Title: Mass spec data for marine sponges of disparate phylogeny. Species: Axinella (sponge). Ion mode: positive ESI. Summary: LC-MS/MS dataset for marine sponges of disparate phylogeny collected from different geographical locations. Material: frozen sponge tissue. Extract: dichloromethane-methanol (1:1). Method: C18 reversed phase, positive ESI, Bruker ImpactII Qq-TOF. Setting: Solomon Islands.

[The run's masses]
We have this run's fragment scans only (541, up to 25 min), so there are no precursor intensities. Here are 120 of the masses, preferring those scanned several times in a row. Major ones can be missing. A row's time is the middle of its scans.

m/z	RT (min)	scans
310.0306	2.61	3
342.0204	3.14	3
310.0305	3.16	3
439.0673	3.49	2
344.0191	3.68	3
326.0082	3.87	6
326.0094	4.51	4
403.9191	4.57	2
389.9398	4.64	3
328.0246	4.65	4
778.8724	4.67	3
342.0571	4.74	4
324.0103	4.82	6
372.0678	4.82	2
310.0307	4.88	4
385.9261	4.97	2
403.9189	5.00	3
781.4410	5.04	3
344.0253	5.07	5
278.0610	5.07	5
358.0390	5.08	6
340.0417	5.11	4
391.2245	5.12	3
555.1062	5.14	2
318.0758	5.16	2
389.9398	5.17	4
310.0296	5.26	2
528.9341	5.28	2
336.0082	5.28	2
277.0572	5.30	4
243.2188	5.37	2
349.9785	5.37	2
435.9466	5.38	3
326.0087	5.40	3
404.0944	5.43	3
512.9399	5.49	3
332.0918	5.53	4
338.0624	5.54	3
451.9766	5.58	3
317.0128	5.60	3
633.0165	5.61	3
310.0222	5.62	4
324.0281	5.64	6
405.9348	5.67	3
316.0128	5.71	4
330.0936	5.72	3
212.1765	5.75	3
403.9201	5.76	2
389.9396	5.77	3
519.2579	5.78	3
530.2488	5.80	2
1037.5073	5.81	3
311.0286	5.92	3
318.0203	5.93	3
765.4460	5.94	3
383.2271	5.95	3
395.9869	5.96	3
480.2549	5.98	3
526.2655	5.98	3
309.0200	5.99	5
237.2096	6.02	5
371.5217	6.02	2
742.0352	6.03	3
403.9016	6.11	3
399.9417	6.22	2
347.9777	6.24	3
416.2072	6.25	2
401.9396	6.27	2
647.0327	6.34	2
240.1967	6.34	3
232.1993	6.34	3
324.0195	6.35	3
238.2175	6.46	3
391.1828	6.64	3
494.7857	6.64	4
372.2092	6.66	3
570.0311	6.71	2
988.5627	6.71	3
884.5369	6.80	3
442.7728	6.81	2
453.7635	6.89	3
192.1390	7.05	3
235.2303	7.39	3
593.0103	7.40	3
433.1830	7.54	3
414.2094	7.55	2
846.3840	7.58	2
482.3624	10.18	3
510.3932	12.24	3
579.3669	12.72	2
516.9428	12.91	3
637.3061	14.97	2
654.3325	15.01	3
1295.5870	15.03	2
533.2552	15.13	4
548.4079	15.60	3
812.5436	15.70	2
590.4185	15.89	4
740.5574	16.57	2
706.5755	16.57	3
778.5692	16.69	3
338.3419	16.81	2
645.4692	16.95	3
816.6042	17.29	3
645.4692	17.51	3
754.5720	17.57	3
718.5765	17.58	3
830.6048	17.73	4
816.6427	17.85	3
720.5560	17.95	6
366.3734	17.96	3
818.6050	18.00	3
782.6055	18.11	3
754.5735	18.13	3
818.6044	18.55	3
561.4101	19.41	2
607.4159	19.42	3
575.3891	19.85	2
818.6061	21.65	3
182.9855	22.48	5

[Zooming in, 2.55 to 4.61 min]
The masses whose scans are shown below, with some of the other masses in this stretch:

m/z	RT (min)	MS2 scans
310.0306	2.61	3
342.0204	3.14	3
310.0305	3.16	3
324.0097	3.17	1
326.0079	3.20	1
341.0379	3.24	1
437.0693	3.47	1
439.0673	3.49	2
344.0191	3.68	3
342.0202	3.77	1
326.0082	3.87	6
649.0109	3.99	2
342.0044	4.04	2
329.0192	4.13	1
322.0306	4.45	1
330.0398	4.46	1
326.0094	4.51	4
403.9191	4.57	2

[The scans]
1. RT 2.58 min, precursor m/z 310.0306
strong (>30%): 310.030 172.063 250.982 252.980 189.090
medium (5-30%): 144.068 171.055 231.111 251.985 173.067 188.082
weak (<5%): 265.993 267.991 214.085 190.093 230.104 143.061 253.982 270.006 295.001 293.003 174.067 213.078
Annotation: Ion C11H13BrN5O+, likely [M+H]+ of C11H12BrN5O; structure open. (p = 0.98). Likely class: Carboxylic acids and derivatives.
Candidates for C11H12BrN5O [M+H]+, with the chance of each: Monobromoisophakellin, NC1=NC23CCCN2C(=O)c2[nH]cc(Br)c2C3N1: 0.18 | monobromophakellin, NC1=NC23CCCN2C(=O)c2cc(Br)cn2C3N1: 0.09 | NC1=NC2n3c(Br)ccc3C(=O)N3CCCC23N1: 0.07 | NC1=NC2c3cc(Br)[nH]c3C(=O)N3CCCC23N1 (in silico): 0.03 | something else: 0.63
Assigned peaks: 310.030 = C11H13BrN5O+ (precursor) | 265.993 = C10H9BrN3O+ (loss of CH4N2) | 250.982 = C10H8BrN2O+ (loss of CH5N3) | 189.090 = C10H11N3O+• | 188.082 = C10H10N3O+ | 172.063 = C10H8N2O+• | 171.055 = C10H7N2O+

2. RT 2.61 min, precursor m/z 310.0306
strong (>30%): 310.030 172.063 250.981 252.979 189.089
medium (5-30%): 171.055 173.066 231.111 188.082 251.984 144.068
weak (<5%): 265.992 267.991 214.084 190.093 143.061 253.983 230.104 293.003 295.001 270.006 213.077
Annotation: Ion C11H13BrN5O+, likely [M+H]+ of C11H12BrN5O; structure open. (p = 0.98). Likely class: Carboxylic acids and derivatives.
Candidates for C11H12BrN5O [M+H]+, with the chance of each: Monobromoisophakellin, NC1=NC23CCCN2C(=O)c2[nH]cc(Br)c2C3N1: 0.18 | monobromophakellin, NC1=NC23CCCN2C(=O)c2cc(Br)cn2C3N1: 0.09 | NC1=NC2n3c(Br)ccc3C(=O)N3CCCC23N1: 0.07 | NC1=NC2c3cc(Br)[nH]c3C(=O)N3CCCC23N1 (in silico): 0.03 | something else: 0.63
Assigned peaks: 310.030 = C11H13BrN5O+ (precursor) | 265.992 = C10H9BrN3O+ (loss of CH4N2) | 250.981 = C10H8BrN2O+ (loss of CH5N3) | 189.089 = C10H11N3O+• | 188.082 = C10H10N3O+ | 172.063 = C8H6N5+ | 171.055 = C10H7N2O+

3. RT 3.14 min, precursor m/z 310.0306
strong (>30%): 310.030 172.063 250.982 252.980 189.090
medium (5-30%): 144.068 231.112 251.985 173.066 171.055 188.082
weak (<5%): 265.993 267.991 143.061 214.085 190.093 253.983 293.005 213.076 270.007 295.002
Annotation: Ion C11H13BrN5O+, likely [M+H]+ of C11H12BrN5O; structure open. (p = 0.98). Likely class: Carboxylic acids and derivatives.
Candidates for C11H12BrN5O [M+H]+, with the chance of each: Monobromoisophakellin, NC1=NC23CCCN2C(=O)c2[nH]cc(Br)c2C3N1: 0.11 | monobromophakellin, NC1=NC23CCCN2C(=O)c2cc(Br)cn2C3N1: 0.09 | NC1=NC2n3c(Br)ccc3C(=O)N3CCCC23N1: 0.07 | NC1=NC2c3cc(Br)[nH]c3C(=O)N3CCCC23N1 (in silico): 0.03 | something else: 0.70
Assigned peaks: 310.030 = C11H13BrN5O+ (precursor) | 265.993 = C10H9BrN3O+ (loss of CH4N2) | 250.982 = C10H8BrN2O+ (loss of CH5N3) | 189.090 = C10H11N3O+• | 188.082 = C10H10N3O+ | 172.063 = C10H8N2O+• | 171.055 = C10H7N2O+

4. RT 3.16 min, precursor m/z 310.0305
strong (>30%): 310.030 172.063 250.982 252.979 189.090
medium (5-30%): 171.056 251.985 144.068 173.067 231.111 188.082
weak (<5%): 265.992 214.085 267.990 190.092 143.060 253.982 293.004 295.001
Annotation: Ion C11H13BrN5O+, likely [M+H]+ of C11H12BrN5O; structure open. (p = 0.98). Likely class: Carboxylic acids and derivatives.
Candidates for C11H12BrN5O [M+H]+, with the chance of each: Monobromoisophakellin, NC1=NC23CCCN2C(=O)c2[nH]cc(Br)c2C3N1: 0.11 | monobromophakellin, NC1=NC23CCCN2C(=O)c2cc(Br)cn2C3N1: 0.09 | NC1=NC2n3c(Br)ccc3C(=O)N3CCCC23N1: 0.07 | NC1=NC2c3cc(Br)[nH]c3C(=O)N3CCCC23N1 (in silico): 0.03 | something else: 0.70
Assigned peaks: 310.030 = C11H13BrN5O+ (precursor) | 265.992 = C10H9BrN3O+ (loss of CH4N2) | 250.982 = C10H8BrN2O+ (loss of CH5N3) | 189.090 = C10H11N3O+• | 188.082 = C10H10N3O+ | 172.063 = C10H8N2O+• | 171.056 = C10H7N2O+

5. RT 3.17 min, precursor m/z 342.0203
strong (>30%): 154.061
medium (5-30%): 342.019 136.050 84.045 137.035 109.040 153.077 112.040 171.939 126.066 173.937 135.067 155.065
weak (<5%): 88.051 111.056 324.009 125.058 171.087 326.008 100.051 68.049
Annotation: [M+H]+ of C11H12BrN5O3; best candidate, uncertain: Mukanadin A, NC1=NC(=CC(O)CNC(=O)c2cc(Br)c[nH]2)C(=O)N1. (p = 0.58).
Candidates for C11H12BrN5O3 [M+H]+, with the chance of each: Mukanadin A, NC1=NC(=CC(O)CNC(=O)c2cc(Br)c[nH]2)C(=O)N1: 0.58 | something else: 0.42
Assigned peaks: 342.019 = C11H13BrN5O3+ (precursor) | 324.009 = C11H11BrN5O2+ (loss of H2O) | 171.939 = C5H3BrNO+ | 154.061 = C6H8N3O2+ | 153.077 = C6H9N4O+ | 137.035 = C6H5N2O2+ | 136.050 = C6H6N3O+ | 135.067 = C6H7N4+ | 126.066 = C5H8N3O+ | 112.040 = C5H6NO2+ | 111.056 = C5H7N2O+ | 109.040 = C5H5N2O+ | 84.045 = C4H6NO+

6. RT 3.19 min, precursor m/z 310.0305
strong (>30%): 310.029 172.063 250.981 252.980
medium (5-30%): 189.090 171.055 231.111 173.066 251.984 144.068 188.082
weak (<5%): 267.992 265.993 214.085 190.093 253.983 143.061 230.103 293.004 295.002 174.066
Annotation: Ion C11H13BrN5O+, likely [M+H]+ of C11H12BrN5O; structure open. (p = 0.98). Likely class: Carboxylic acids and derivatives.
Candidates for C11H12BrN5O [M+H]+, with the chance of each: Monobromoisophakellin, NC1=NC23CCCN2C(=O)c2[nH]cc(Br)c2C3N1: 0.11 | monobromophakellin, NC1=NC23CCCN2C(=O)c2cc(Br)cn2C3N1: 0.09 | NC1=NC2n3c(Br)ccc3C(=O)N3CCCC23N1: 0.07 | NC1=NC2c3cc(Br)[nH]c3C(=O)N3CCCC23N1 (in silico): 0.03 | something else: 0.70
Assigned peaks: 310.029 = C11H13BrN5O+ (precursor) | 265.993 = C10H9BrN3O+ (loss of CH4N2) | 250.981 = C10H8BrN2O+ (loss of CH5N3) | 189.090 = C10H11N3O+• | 188.082 = C10H10N3O+ | 172.063 = C10H8N2O+• | 171.055 = C10H7N2O+

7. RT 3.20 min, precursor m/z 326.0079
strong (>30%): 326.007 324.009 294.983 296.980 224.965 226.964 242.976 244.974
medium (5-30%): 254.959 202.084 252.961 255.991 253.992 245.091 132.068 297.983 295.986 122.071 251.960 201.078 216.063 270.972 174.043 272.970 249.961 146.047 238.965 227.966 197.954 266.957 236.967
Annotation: Likely inorganic or metal-containing ion. (p = 0.65)

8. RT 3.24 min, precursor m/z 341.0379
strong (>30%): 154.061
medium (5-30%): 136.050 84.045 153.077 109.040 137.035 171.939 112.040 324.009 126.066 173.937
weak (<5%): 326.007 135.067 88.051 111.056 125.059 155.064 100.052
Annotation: Formula candidates: C12H13N4O4S2+, score 0.67. Top candidate: [M+H]+ of C12H12N4O4S2. Under C12H13N4O4S2+: fragments: 154.061 C6H8N3O2+, 153.077 C6H9N4O+, 137.035 C6H5N2O2+, 136.050 C6H6N3O+, 135.067 C6H7N4+, 126.066 C5H8N3O+, 112.040 C5H6NO2+, 109.040 C5H5N2O+, 84.045 C4H6NO+.

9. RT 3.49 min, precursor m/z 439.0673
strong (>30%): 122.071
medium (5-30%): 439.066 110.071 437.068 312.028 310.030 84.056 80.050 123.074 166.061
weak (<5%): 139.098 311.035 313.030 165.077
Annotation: Low-mass fragments fit 110.071 C5H8N3+, 80.050 C5H6N+. Commonly read as 110.071 (histidine immonium), though other structures fit.

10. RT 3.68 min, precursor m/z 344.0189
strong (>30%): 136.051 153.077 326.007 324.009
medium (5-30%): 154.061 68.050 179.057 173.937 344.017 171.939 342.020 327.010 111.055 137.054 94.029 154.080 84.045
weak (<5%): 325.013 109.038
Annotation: Mass differences fit H2O to 326.007. Low-mass fragments fit 154.061 C6H8N3O2+, 111.055 C5H7N2O+, 94.029 C5H4NO+, 84.045 C4H6NO+, 68.050 C4H6N+.

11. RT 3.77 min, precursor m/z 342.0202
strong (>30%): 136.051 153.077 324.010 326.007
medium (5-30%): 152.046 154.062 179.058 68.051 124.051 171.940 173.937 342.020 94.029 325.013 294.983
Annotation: [M+H]+ of C11H12BrN5O3; best candidate, uncertain: Mukanadin A, NC1=NC(=CC(O)CNC(=O)c2cc(Br)c[nH]2)C(=O)N1. (p = 0.59).
Candidates for C11H12BrN5O3 [M+H]+, with the chance of each: Mukanadin A, NC1=NC(=CC(O)CNC(=O)c2cc(Br)c[nH]2)C(=O)N1: 0.59 | NC(=O)CC(c1cnc(N)[nH]1)n1cc(Br)cc1C(=O)O: 0.06 | something else: 0.35
Assigned peaks: 342.020 = C11H13BrN5O3+ (precursor) | 324.010 = C11H11BrN5O2+ (loss of H2O) | 294.983 = C10H8BrN4O2+ (loss of CH5NO) | 171.940 = C5H3BrNO+ | 154.062 = C6H8N3O2+ | 153.077 = C6H9N4O+ | 152.046 = C6H6N3O2+ | 136.051 = C6H6N3O+ | 124.051 = C5H6N3O+ | 94.029 = C5H4NO+

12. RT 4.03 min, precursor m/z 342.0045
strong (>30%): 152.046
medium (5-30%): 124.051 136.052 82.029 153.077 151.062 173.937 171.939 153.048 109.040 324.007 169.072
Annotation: Low-mass fragments fit 109.040 C5H5N2O+, 82.029 C4H4NO+.

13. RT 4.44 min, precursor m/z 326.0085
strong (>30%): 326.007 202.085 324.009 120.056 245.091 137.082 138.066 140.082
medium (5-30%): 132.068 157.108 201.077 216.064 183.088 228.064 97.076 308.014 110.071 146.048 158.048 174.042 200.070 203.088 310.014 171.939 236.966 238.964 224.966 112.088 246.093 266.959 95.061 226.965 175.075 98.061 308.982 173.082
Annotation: Low-mass fragments fit 98.061 C5H8NO+, 97.076 C5H9N2+, 95.061 C5H7N2+.

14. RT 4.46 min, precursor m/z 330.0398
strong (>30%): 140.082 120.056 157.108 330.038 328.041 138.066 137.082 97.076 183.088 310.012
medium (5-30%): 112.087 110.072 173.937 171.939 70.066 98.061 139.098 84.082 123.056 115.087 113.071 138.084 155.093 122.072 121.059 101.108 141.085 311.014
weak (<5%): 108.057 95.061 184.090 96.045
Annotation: Low-mass fragments fit 115.087 C5H11N2O+, 113.071 C5H9N2O+, 101.108 C5H13N2+, 98.061 C5H8NO+, 97.076 C5H9N2+, 84.082 C5H10N+, 70.066 C4H8N+. Commonly read as 70.066 (proline immonium), though other structures fit.

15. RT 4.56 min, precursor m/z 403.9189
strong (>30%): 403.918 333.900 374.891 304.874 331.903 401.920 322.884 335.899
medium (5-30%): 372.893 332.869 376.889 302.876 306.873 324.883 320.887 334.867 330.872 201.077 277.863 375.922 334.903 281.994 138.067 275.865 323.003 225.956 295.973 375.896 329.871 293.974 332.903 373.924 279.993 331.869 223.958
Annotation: Likely inorganic or metal-containing ion. (p = 0.80)

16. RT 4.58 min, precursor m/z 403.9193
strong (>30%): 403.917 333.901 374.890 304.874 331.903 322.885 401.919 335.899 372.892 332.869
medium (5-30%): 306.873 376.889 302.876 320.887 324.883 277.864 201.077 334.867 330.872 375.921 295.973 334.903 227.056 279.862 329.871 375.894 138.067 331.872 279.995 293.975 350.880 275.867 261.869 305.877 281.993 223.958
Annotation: Likely inorganic or metal-containing ion. (p = 0.80)

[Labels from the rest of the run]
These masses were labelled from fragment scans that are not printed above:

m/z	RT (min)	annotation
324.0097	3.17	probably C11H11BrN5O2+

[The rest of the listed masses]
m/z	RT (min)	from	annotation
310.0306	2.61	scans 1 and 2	probably C11H12BrN5O [M+H]+
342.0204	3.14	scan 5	tentatively Mukanadin A, C11H12BrN5O3 [M+H]+
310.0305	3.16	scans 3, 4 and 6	probably C11H12BrN5O [M+H]+
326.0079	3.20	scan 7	probably an inorganic or metal-containing ion
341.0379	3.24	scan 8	unknown
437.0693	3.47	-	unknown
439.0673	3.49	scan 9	unknown
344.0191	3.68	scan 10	unknown
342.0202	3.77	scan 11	tentatively Mukanadin A, C11H12BrN5O3 [M+H]+
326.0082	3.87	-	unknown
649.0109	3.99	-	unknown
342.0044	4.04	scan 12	unknown
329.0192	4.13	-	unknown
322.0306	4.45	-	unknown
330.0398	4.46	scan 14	unknown
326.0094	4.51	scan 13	unknown
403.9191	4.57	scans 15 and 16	probably an inorganic or metal-containing ion